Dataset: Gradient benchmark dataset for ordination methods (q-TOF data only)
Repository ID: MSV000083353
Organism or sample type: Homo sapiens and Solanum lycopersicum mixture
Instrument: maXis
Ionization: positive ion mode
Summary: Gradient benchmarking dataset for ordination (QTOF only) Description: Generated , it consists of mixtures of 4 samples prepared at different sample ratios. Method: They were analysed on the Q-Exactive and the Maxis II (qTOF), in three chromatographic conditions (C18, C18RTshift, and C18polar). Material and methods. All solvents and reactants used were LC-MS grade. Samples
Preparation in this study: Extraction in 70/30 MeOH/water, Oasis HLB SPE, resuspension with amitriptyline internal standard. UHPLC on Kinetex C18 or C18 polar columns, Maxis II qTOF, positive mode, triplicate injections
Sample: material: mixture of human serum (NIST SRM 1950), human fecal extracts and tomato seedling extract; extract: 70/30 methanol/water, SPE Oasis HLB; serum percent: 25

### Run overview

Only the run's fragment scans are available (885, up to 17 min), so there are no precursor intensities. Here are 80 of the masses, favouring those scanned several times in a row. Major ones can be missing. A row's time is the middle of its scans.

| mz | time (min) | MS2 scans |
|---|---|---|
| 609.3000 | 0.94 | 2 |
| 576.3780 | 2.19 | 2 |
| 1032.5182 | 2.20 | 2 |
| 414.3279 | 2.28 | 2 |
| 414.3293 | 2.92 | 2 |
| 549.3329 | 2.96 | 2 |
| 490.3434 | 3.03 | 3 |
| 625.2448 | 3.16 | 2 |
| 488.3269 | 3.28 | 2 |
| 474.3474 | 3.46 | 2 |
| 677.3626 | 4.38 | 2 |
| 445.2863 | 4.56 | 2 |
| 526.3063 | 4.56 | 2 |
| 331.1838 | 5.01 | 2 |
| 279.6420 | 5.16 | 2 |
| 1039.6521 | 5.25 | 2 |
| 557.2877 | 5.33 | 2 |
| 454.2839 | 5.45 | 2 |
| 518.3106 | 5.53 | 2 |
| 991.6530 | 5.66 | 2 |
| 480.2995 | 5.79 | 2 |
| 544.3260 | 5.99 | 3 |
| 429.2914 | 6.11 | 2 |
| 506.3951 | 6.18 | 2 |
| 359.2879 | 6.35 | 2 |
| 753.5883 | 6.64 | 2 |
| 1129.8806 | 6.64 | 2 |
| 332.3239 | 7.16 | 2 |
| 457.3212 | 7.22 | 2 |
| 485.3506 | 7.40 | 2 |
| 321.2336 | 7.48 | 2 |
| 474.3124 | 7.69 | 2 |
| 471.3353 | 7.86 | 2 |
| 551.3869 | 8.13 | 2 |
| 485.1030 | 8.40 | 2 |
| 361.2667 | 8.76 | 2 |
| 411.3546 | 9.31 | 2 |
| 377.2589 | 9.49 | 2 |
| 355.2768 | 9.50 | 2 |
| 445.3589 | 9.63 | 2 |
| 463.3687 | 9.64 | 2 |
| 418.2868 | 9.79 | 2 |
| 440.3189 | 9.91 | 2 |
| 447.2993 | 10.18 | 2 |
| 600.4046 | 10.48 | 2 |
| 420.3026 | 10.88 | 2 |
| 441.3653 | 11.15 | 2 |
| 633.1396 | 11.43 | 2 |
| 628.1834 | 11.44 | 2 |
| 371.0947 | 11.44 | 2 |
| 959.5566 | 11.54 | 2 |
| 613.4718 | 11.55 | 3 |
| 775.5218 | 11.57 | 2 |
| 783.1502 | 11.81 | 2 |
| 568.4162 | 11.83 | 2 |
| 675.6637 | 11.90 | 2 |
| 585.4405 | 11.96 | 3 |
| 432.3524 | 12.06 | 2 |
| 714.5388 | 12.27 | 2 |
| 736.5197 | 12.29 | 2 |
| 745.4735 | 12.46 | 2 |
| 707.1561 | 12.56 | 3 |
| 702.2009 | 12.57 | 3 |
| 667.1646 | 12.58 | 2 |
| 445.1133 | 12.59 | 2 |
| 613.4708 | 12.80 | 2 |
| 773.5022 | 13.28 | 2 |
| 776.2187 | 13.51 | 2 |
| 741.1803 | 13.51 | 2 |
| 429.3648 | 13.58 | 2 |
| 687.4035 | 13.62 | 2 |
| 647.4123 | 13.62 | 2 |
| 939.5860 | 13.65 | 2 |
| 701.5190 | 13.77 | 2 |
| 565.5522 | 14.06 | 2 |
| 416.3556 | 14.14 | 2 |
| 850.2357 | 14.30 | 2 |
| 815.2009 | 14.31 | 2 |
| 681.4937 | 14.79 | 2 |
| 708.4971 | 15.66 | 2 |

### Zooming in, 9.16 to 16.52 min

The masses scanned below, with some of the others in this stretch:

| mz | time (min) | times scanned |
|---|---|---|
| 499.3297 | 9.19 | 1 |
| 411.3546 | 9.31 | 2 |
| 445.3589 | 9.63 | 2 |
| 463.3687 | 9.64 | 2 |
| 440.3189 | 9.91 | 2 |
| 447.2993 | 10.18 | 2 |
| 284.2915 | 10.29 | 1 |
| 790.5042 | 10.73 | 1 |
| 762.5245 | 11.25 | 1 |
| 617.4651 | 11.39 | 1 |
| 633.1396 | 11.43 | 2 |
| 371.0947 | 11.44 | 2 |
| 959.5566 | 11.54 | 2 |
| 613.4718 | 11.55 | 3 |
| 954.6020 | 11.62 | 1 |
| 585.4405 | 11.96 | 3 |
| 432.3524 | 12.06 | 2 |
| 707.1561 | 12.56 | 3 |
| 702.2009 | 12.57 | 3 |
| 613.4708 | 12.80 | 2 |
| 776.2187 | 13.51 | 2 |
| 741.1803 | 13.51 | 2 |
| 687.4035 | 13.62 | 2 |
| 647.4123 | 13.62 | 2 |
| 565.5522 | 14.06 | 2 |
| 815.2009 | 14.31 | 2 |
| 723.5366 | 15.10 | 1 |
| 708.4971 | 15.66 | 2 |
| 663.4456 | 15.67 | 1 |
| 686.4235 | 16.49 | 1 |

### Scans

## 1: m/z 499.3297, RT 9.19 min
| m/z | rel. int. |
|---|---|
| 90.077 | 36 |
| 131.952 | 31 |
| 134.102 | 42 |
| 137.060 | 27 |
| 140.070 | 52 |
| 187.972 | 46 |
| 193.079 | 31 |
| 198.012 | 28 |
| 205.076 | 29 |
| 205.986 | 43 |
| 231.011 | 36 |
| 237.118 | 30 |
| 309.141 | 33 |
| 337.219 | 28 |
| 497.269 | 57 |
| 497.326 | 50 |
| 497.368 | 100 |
Best ion formula, uncertain: C24H50O8P+. The selected precursor is its M+2 isotope peak.

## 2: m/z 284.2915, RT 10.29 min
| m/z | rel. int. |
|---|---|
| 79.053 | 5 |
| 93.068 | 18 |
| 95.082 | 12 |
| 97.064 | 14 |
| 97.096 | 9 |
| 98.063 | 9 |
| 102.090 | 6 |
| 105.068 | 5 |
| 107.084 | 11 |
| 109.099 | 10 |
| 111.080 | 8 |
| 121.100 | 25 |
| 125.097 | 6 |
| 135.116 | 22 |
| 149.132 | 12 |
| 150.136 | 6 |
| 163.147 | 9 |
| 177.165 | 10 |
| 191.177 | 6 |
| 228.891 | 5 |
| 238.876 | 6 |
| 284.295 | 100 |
Best ion formula, uncertain: C18H38NO+.

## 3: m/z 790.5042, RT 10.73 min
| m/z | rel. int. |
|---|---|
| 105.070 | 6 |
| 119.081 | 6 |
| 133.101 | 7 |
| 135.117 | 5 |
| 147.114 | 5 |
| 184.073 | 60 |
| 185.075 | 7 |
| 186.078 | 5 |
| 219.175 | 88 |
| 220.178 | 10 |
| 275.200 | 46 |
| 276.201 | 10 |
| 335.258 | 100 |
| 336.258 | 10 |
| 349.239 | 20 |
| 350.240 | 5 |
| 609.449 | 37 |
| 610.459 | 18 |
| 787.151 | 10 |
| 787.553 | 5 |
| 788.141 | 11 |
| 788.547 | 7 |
Tentatively the lipid PS O-38:8 (C44H72NO9P, [M+H]+).
Peaks:
  105.070 = C8H9+
  133.101 = C10H13+
  135.117 = C10H15+
  184.073 = C5H15NO4P+
  219.175 = C15H23O+
  275.200 = C18H27O2+
  335.258 = C21H35O3+
  349.239 = C21H33O4+

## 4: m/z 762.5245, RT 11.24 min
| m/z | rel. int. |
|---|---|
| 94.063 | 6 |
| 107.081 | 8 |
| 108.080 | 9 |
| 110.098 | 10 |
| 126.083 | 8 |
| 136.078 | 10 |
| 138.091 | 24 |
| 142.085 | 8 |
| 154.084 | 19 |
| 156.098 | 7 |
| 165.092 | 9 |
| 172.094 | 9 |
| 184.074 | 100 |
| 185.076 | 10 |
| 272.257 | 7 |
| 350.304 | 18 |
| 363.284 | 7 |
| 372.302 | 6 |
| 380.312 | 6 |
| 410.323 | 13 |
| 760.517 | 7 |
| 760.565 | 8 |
Best ion formula, uncertain: C40H77NO10P+. This scan alone may not settle the call.
Peaks:
  94.063 = C6H8N+
  108.080 = C7H10N+
  110.098 = C7H12N+
  138.091 = C8H12NO+
  142.085 = C7H12NO2+
  154.084 = C8H12NO2+
  165.092 = C10H13O2+
  272.257 = C16H34NO2+
  350.304 = C22H40NO2+
  410.323 = C24H44NO4+

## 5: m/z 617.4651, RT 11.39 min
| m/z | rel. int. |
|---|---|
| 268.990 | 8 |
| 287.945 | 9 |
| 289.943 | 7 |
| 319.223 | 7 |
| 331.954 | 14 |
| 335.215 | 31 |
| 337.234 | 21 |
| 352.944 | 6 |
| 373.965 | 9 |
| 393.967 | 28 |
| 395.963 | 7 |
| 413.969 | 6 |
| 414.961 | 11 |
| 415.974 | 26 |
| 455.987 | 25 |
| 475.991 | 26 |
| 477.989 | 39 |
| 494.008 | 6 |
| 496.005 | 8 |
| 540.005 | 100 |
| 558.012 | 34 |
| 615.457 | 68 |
Best ion formula, uncertain: C36H64NaO6+. The selected precursor is its M+2 isotope peak.

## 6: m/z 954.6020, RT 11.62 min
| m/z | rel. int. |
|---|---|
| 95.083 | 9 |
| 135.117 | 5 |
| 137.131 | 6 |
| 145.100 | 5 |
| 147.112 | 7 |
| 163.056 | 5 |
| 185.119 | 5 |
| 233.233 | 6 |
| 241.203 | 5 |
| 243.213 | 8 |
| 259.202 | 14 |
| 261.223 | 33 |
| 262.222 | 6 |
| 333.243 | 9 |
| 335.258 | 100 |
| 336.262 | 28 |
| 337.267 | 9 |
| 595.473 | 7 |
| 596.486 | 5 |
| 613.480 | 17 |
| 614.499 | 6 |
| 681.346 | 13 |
Best ion formula, uncertain: C51H89NO13P+.
Peaks:
  135.117 = C10H15+
  137.131 = C10H17+
  145.100 = C11H13+
  243.213 = C18H27+
  261.223 = C18H29O+
  333.243 = C21H33O3+
  335.258 = C21H35O3+

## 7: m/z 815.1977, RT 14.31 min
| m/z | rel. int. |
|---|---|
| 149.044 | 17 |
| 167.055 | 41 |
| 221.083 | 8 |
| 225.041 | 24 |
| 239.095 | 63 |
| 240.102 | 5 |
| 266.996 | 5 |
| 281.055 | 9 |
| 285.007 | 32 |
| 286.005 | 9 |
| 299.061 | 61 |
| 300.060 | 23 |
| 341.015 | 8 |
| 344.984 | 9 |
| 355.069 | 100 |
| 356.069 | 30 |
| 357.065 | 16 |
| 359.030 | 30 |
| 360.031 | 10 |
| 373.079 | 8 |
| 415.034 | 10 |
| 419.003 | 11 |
Likely siloxane background ion.

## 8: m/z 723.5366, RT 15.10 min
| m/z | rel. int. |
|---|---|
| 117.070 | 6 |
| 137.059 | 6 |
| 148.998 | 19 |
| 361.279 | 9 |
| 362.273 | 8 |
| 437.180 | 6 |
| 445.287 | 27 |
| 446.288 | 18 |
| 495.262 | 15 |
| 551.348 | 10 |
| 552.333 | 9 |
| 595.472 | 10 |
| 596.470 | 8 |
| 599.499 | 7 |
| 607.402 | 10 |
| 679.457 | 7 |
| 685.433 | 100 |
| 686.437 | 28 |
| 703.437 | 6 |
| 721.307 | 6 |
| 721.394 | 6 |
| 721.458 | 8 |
Best ion formula, uncertain: C40H76NaO9+. Another ion of the same compound would help confirm this. Some main peaks are unassigned, so the spectrum may be mixed.

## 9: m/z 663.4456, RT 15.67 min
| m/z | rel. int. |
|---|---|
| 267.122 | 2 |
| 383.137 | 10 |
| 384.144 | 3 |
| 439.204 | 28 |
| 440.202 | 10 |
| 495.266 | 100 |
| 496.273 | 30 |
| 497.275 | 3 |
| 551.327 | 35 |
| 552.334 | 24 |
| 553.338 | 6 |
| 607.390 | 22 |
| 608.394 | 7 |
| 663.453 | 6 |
Likely Tris(2,4-di-tert-butylphenyl)phosphate, CC(C)(C)c1ccc(OP(=O)(Oc2ccc(C(C)(C)C)cc2C(C)(C)C)Oc2ccc(C(C)(C)C)cc2C(C)(C)C)c(C(C)(C)C)c1 (C42H63O4P, [M+H]+). Likely class: Organic phosphoric acids and derivatives.
Candidates for C42H63O4P [M+H]+, with the chance of each:
  Tris(2,4-di-tert-butylphenyl)phosphate, CC(C)(C)c1ccc(OP(=O)(Oc2ccc(C(C)(C)C)cc2C(C)(C)C)Oc2ccc(C(C)(C)C)cc2C(C)(C)C)c(C(C)(C)C)c1: 0.84
  other: 0.16
Peaks:
  383.137 = C22H24O4P+
  439.204 = C26H32O4P+
  495.266 = C30H40O4P+
  551.327 = C34H48O4P+
  607.390 = C38H56O4P+
  663.453 = precursor

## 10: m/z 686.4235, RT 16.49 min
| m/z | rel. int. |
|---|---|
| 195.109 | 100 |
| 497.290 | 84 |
Best ion formula, uncertain: C44H57NNaO4+. Another ion of the same compound would help confirm this.

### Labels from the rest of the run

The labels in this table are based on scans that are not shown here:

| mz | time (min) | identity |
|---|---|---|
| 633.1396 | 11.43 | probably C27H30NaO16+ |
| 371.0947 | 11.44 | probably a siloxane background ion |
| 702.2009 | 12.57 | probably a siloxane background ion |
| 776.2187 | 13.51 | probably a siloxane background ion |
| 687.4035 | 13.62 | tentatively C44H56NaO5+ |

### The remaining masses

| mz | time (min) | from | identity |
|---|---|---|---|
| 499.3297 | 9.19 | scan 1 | perhaps an isotope peak of C24H50O8P+ |
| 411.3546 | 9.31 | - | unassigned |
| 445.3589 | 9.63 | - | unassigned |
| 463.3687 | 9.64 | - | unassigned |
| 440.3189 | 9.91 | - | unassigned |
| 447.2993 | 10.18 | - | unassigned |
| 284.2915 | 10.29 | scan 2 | tentatively C18H38NO+ |
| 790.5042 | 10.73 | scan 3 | tentatively PS O-38:8, C44H72NO9P [M+H]+ |
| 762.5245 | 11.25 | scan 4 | tentatively C40H77NO10P+ |
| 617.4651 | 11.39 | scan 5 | perhaps an isotope peak of C36H64NaO6+ |
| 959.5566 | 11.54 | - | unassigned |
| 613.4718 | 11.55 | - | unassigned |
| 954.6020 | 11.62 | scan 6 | tentatively C51H89NO13P+ |
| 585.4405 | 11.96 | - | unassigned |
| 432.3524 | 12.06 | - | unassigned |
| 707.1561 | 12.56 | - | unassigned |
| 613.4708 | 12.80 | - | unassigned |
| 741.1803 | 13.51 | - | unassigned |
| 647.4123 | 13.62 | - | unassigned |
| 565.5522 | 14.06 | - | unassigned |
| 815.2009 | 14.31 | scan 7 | probably a siloxane background ion |
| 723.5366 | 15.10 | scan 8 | tentatively C40H76NaO9+ (the spectrum may be mixed) |
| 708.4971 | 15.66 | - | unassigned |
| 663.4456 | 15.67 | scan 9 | likely Tris(2,4-di-tert-butylphenyl)phosphate, C42H63O4P [M+H]+, usually a lab contaminant |
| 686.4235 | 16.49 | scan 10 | tentatively C44H57NNaO4+ |